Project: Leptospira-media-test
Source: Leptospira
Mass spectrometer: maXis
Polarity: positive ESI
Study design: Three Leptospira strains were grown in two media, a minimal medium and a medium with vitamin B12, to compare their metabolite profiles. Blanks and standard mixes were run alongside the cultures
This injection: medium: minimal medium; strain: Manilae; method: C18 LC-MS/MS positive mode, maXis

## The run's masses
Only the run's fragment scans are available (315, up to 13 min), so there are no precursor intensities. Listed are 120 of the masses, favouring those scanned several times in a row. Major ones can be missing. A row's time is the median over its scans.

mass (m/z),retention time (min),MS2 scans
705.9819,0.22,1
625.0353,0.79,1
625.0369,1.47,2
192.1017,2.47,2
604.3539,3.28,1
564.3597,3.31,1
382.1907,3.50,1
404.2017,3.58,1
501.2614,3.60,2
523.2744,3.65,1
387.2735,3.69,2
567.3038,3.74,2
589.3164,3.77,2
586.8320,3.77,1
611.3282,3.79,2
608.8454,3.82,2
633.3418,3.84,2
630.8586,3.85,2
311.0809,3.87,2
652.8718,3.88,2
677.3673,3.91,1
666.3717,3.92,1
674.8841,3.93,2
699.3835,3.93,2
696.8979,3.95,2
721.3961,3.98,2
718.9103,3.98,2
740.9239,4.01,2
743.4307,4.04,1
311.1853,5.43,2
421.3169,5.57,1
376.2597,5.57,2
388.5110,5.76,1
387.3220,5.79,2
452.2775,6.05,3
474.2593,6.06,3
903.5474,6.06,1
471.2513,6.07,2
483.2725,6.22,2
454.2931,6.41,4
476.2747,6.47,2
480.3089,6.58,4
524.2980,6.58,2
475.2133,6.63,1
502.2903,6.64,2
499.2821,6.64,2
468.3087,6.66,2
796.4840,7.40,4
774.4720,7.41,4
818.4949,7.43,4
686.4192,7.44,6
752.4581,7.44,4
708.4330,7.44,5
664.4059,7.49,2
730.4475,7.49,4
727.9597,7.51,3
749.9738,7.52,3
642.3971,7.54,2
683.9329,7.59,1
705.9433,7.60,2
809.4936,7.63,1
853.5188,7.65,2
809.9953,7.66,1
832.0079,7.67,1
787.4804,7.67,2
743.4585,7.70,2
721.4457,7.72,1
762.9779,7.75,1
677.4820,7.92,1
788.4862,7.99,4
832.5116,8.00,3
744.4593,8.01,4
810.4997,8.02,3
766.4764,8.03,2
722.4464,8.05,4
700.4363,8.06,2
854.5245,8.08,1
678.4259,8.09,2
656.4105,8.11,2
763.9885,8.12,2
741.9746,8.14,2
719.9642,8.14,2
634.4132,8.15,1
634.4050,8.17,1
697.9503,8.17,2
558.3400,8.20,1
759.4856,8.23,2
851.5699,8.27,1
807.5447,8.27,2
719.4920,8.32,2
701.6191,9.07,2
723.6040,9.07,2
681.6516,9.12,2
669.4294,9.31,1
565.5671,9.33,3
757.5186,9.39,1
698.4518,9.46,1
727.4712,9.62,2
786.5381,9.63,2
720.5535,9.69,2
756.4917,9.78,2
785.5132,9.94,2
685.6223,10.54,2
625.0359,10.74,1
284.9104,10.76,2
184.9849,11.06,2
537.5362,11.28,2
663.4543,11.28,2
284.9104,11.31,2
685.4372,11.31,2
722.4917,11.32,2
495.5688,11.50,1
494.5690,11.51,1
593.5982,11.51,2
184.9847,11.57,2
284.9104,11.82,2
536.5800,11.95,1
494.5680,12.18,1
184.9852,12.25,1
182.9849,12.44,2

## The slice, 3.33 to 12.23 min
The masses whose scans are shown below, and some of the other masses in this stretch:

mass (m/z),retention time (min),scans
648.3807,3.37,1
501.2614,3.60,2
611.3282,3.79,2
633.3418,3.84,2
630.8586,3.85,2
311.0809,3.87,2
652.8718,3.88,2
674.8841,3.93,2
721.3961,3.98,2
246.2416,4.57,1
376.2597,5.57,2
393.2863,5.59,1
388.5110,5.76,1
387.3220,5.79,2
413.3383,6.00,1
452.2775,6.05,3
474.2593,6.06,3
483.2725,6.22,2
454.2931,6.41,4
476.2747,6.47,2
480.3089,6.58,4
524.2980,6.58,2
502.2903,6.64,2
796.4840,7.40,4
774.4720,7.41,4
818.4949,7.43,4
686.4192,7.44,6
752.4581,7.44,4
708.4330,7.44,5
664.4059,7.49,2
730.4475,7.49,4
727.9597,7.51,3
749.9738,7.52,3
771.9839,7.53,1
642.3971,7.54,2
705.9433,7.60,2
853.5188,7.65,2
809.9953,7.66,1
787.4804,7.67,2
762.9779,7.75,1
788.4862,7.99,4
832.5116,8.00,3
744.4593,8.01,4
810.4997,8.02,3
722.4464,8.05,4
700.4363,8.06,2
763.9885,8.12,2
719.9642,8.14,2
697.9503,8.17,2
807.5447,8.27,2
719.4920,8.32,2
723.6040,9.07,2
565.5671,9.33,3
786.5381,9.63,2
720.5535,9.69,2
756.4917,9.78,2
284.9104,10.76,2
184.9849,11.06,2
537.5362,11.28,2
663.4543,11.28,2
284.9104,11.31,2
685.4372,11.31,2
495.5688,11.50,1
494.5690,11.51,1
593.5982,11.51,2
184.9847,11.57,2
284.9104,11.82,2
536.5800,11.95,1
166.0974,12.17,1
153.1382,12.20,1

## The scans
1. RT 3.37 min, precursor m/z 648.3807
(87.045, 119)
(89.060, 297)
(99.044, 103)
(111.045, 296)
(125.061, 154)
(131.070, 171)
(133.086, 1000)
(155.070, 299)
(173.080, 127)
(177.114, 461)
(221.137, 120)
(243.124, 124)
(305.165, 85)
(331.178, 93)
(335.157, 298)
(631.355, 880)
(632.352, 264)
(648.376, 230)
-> Ion formula C28H58NO15+; adduct and structure open. (p = 0.96)

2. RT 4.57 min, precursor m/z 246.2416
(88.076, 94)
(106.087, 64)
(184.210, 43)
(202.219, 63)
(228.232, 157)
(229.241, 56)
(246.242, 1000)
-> Ion formula C14H32NO2+; adduct and structure open. (p = 1.00)

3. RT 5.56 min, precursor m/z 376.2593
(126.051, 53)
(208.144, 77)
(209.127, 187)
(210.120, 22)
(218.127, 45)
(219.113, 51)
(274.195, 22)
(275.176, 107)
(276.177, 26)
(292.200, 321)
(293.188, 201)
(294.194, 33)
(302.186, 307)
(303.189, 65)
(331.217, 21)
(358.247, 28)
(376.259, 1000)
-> Ion formula C21H34N3O3+; adduct and structure open. (p = 0.94) Likely class: Benzene and substituted derivatives.

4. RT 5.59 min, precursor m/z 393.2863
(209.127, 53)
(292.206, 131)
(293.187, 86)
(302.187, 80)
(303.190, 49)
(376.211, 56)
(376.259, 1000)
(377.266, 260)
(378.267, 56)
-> Precursor loses NH3 to 376.259. Tentatively CC(C)(C)C(=O)Nc1cc(NC(=O)C(C)(C)C)cc(NC(=O)C(C)(C)C)c1 (C21H33N3O3, [M+NH4]+). (p = 0.67). Likely class: Benzene and substituted derivatives.
Ranked candidates for C21H33N3O3 [M+NH4]+:
- CC(C)(C)C(=O)Nc1cc(NC(=O)C(C)(C)C)cc(NC(=O)C(C)(C)C)c1: 0.67
- N-[3,5-bis(2-methylbutanoylamino)phenyl]-2-methylbutanamide, CCC(C)C(=O)Nc1cc(NC(=O)C(C)CC)cc(NC(=O)C(C)CC)c1: 0.05
- something else: 0.28

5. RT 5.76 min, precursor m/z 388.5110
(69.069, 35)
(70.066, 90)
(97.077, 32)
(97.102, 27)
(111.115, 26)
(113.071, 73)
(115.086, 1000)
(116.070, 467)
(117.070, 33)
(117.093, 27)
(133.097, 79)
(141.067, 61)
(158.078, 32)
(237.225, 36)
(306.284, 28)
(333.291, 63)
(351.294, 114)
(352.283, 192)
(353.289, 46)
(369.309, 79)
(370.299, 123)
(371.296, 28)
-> Fragments with one fitting formula: 133.097 C5H13N2O2+, 116.070 C5H10NO2+, 115.086 C5H11N2O+, 113.071 C5H9N2O+, 70.066 C4H8N+.

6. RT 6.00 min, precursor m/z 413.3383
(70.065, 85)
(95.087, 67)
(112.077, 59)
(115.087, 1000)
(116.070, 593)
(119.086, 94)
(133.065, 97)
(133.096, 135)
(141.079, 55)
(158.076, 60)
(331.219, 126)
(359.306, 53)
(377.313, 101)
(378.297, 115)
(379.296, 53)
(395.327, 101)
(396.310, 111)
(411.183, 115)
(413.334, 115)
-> Level 3: related to the [M+H]+ ion of a known compound, CCCCCCCCCCCCCCCCCC(=O)NC(CCCN)C(=O)O, with +O -H2 (+13.9793 Da). Likely C23H44N2O4, observed as [M+H]+. The scaffold is a hypothesis.

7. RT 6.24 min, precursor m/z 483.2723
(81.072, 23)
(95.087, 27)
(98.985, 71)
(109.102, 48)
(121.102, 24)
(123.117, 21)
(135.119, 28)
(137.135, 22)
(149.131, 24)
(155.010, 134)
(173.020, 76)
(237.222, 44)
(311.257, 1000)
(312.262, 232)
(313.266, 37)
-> C22H44O9P+; most likely C22H43O9P as [M+H]+. No structure assigned. (p = 0.95) Likely class: Glycerophospholipids.

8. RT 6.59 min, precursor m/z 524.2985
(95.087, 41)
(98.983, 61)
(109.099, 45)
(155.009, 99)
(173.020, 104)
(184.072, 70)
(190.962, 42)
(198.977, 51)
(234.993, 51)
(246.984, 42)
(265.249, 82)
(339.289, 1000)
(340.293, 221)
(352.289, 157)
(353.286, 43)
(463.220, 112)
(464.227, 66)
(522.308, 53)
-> Ion formula C24H47NO9P+; adduct and structure open. (p = 1.00) Likely class: Glycerophospholipids.

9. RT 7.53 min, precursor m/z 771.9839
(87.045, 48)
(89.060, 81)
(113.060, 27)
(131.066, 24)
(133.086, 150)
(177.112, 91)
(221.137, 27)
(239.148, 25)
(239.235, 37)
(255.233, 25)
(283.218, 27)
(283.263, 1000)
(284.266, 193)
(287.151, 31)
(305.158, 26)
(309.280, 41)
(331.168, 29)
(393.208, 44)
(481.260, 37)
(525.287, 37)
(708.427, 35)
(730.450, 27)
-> Fragments with one fitting formula: 133.086 C6H13O3+, 89.060 C4H9O2+.

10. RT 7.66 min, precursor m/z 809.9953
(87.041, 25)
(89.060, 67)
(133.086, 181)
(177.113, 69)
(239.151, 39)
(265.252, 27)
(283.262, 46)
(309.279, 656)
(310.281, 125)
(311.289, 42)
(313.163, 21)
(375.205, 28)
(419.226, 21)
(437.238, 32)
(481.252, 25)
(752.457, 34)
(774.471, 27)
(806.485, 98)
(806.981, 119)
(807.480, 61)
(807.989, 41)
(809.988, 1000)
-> Fragments with one fitting formula: 133.086 C6H13O3+, 89.060 C4H9O2+. Possible markers: 133.086 (polyethylene glycol unit).

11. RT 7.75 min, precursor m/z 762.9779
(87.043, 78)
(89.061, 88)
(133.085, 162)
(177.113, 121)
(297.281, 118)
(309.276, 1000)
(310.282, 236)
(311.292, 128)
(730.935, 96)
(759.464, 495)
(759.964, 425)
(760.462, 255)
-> Fragments with one fitting formula: 89.061 C4H9O2+, 87.043 C4H7O2+.

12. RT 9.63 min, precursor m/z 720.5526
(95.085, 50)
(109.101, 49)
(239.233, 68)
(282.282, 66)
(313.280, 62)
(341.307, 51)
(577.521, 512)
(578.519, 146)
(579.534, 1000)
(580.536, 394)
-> [M+H]+ of PE 34:0, C39H78NO8P (rule-based lipid annotation).

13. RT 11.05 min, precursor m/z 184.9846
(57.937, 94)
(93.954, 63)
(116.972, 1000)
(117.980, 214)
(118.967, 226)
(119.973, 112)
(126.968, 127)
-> Likely inorganic or metal-containing ion. (p = 0.80)

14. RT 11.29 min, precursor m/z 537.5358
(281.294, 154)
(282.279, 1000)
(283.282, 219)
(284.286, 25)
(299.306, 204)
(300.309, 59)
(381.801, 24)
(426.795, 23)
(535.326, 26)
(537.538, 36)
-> Tentatively N-[2-(hexadecanoylamino)ethyl]hexadecanamide, CCCCCCCCCCCCCCCC(=O)NCCNC(=O)CCCCCCCCCCCCCCC or a related isomer (C34H68N2O2, [M+H]+). (p = 0.66) Likely class: Fatty Acyls.

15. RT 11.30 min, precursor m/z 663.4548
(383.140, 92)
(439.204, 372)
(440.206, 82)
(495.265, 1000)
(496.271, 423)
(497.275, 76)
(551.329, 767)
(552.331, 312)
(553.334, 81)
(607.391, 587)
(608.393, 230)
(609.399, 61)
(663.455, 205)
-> Putatively Tris(2,4-di-tert-butylphenyl)phosphate (C42H63O4P, [M+H]+): CC(C)(C)c1ccc(OP(=O)(Oc2ccc(C(C)(C)C)cc2C(C)(C)C)Oc2ccc(C(C)(C)C)cc2C(C)(C)C)c(C(C)(C)C)c1. Class: Organic phosphoric acids and derivatives.

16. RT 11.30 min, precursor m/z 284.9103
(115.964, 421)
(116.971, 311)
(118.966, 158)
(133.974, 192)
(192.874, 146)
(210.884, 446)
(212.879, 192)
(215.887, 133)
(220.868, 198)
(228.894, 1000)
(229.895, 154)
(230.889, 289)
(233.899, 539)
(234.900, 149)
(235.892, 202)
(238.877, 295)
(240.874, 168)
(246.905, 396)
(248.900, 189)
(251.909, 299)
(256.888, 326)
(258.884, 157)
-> Likely inorganic or metal-containing ion. (p = 0.80)

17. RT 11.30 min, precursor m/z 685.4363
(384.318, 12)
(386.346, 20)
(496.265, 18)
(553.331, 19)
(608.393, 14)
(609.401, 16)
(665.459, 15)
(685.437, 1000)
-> Comes out with scan 15, and the two masses fit one molecule, C42H63O4P, as [M+H]+ there and [M+Na]+ here. The ion is then C42H63NaO4P+.

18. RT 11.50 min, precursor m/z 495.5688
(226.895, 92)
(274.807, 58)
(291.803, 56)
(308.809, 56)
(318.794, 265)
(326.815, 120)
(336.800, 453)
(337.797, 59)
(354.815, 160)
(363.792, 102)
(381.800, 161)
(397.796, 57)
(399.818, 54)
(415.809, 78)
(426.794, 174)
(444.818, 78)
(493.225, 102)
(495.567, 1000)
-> Likely inorganic or metal-containing ion. (p = 0.65)

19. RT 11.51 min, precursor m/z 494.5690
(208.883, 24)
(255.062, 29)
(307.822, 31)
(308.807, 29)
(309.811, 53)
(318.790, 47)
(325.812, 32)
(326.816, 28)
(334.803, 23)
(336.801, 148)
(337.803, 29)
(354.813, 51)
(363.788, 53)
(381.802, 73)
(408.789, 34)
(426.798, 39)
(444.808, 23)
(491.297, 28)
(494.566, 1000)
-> Likely inorganic or metal-containing ion. (p = 0.80)

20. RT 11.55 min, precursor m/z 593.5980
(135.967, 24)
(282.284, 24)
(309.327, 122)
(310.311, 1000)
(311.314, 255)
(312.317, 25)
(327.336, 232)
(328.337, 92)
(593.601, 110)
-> [M+H]+ of C38H76N2O2; probably CCCCCCCCCCCCCCCCCC(=O)NCCNC(=O)CCCCCCCCCCCCCCCCC or a near isomer. (p = 0.75) Likely class: Fatty Acyls.

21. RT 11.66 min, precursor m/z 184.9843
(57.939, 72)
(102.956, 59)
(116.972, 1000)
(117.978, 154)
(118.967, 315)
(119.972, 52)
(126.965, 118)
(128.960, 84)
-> Likely inorganic or metal-containing ion. (p = 0.80)

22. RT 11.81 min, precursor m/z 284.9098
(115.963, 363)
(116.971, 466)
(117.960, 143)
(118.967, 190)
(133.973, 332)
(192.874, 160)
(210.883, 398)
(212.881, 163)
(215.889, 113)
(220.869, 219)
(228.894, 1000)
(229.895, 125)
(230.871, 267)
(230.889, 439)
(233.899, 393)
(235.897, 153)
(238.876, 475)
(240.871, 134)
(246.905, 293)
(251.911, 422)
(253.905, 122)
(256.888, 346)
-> Likely inorganic or metal-containing ion. (p = 0.80)

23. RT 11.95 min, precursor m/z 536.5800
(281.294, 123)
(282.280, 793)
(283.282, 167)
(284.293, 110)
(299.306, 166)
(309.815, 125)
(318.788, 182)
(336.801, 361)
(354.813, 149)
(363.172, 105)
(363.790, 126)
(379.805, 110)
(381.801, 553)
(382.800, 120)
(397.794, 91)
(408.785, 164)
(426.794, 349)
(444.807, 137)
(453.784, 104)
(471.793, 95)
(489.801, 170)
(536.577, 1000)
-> Likely inorganic or metal-containing ion. (p = 0.80)

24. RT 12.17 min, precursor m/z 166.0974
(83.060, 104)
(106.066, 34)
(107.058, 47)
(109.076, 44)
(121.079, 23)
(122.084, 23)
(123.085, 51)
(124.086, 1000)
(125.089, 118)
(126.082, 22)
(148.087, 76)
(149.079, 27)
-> C8H12N3O+; most likely C8H11N3O as [M+H]+. No structure assigned. (p = 0.98)

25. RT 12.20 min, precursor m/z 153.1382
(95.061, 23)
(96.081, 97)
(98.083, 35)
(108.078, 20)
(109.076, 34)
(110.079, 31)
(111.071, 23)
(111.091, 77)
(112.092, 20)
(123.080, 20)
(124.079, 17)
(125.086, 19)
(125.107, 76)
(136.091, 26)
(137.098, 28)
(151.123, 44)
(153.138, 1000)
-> Ion formula C9H17N2+; adduct and structure open. (p = 0.95) Likely class: Azepanes.

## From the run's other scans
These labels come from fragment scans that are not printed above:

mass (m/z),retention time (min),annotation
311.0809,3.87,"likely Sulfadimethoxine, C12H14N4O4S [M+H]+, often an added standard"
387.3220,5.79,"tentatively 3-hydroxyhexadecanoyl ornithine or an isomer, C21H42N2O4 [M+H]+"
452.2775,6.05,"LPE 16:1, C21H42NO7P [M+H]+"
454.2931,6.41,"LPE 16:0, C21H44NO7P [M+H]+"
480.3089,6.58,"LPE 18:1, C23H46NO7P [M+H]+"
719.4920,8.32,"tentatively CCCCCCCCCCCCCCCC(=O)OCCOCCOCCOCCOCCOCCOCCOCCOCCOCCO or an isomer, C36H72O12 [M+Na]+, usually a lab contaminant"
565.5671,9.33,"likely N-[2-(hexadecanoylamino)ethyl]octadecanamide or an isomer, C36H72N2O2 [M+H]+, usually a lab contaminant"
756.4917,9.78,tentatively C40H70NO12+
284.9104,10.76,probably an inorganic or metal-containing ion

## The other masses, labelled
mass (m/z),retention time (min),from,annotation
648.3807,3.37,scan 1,"C28H58NO15+, in a PEG-type series, so probably a contaminant"
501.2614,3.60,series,"probably an ethoxylated polymer, in a series with steps of C2H4O"
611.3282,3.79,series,"probably an ethoxylated polymer, in a series with steps of C2H4O"
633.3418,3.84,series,"probably an ethoxylated polymer, in a series with steps of C2H4O"
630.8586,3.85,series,"probably an ethoxylated polymer, in a series with steps of C2H4O"
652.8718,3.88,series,"probably an ethoxylated polymer, in a series with steps of C2H4O"
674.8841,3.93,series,"probably an ethoxylated polymer, in a series with steps of C2H4O"
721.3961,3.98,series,"probably an ethoxylated polymer, in a series with steps of C2H4O"
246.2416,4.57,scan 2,C14H32NO2+
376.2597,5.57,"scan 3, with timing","probably [M+H]+ of the molecule that gives 393.2863 (C21H33N3O3), usually a lab contaminant"
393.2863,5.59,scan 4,"tentatively CC(C)(C)C(=O)Nc1cc(NC(=O)C(C)(C)C)cc(NC(=O)C(C)(C)C)c1, C21H33N3O3 [M+NH4]+, usually a lab contaminant"
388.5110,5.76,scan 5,unknown
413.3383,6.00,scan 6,probably C23H44N2O4 [M+H]+
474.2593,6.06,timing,probably [M+Na]+ of the molecule that gives 452.2775 (LPE 16:1)
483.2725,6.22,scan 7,probably C22H43O9P [M+H]+
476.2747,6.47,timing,probably [M+Na]+ of the molecule that gives 454.2931 (LPE 16:0)
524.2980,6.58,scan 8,C24H47NO9P+
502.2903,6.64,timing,probably [M+Na]+ of the molecule that gives 480.3089 (LPE 18:1)
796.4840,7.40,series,"probably an ethoxylated polymer, in a series with steps of C2H4O"
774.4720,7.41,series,"probably an ethoxylated polymer, in a series with steps of C2H4O"
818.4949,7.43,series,"probably an ethoxylated polymer, in a series with steps of C2H4O"
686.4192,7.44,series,"probably an ethoxylated polymer, in a series with steps of C2H4O"
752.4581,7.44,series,"probably an ethoxylated polymer, in a series with steps of C2H4O"
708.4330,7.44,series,"probably an ethoxylated polymer, in a series with steps of C2H4O"
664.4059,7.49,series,"probably an ethoxylated polymer, in a series with steps of C2H4O"
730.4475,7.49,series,"probably an ethoxylated polymer, in a series with steps of C2H4O"
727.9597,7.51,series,"probably an ethoxylated polymer, in a series with steps of C2H4O"
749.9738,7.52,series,"probably an ethoxylated polymer, in a series with steps of C2H4O"
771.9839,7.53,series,"probably an ethoxylated polymer, in a series with steps of C2H4O"
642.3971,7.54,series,"probably an ethoxylated polymer, in a series with steps of C2H4O"
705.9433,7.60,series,"probably an ethoxylated polymer, in a series with steps of C2H4O"
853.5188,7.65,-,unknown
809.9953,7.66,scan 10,unknown
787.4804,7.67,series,"probably an ethoxylated polymer, in a series with steps of C2H4O"
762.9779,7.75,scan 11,unknown
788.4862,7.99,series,"probably an ethoxylated polymer, in a series with steps of C2H4O"
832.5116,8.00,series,"probably an ethoxylated polymer, in a series with steps of C2H4O"
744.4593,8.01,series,"probably an ethoxylated polymer, in a series with steps of C2H4O"
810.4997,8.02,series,"probably an ethoxylated polymer, in a series with steps of C2H4O"
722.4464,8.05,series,"probably an ethoxylated polymer, in a series with steps of C2H4O"
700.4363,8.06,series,"probably an ethoxylated polymer, in a series with steps of C2H4O"
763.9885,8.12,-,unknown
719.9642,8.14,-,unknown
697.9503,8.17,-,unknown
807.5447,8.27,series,"probably an ethoxylated polymer, in a series with steps of C2H4O"
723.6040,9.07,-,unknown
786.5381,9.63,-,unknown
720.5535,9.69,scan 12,"PE 34:0, C39H78NO8P [M+H]+"
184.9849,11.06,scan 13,probably an inorganic or metal-containing ion
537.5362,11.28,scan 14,"tentatively N-[2-(hexadecanoylamino)ethyl]hexadecanamide or an isomer, C34H68N2O2 [M+H]+, usually a lab contaminant"
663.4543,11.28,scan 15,"putatively Tris(2,4-di-tert-butylphenyl)phosphate, C42H63O4P [M+H]+, usually a lab contaminant"
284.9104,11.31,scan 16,probably an inorganic or metal-containing ion
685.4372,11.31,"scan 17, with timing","probably [M+Na]+ of the molecule that gives 663.4543 (putatively Tris(2,4-di-tert-butylphenyl)phosphate), usually a lab contaminant"
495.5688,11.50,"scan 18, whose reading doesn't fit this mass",unknown
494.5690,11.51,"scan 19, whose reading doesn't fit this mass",unknown
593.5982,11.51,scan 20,"likely CCCCCCCCCCCCCCCCCC(=O)NCCNC(=O)CCCCCCCCCCCCCCCCC or an isomer, C38H76N2O2 [M+H]+, usually a lab contaminant"
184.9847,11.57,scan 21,probably an inorganic or metal-containing ion
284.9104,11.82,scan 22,probably an inorganic or metal-containing ion
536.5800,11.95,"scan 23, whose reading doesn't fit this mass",unknown
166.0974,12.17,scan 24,probably C8H11N3O [M+H]+
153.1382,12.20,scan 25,C9H17N2+

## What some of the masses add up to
- At 5.59 min, 2 masses probably come from one molecule, tentatively CC(C)(C)C(=O)Nc1cc(NC(=O)C(C)(C)C)cc(NC(=O)C(C)(C)C)c1 (C21H33N3O3), usually a lab contaminant: 393.2863 [M+NH4]+ and 376.2597 [M+H]+.
- At 6.05 min, 2 masses probably come from one molecule, LPE 16:1 (C21H42NO7P): 452.2775 [M+H]+ and 474.2593 [M+Na]+.
- At 6.41 min, 2 masses probably come from one molecule, LPE 16:0 (C21H44NO7P): 454.2931 [M+H]+ and 476.2747 [M+Na]+.
- At 6.58 min, 2 masses probably come from one molecule, LPE 18:1 (C23H46NO7P): 480.3089 [M+H]+ and 502.2903 [M+Na]+.
- At 11.28 min, 2 masses probably come from one molecule, putatively Tris(2,4-di-tert-butylphenyl)phosphate (C42H63O4P), usually a lab contaminant: 663.4543 [M+H]+ and 685.4372 [M+Na]+.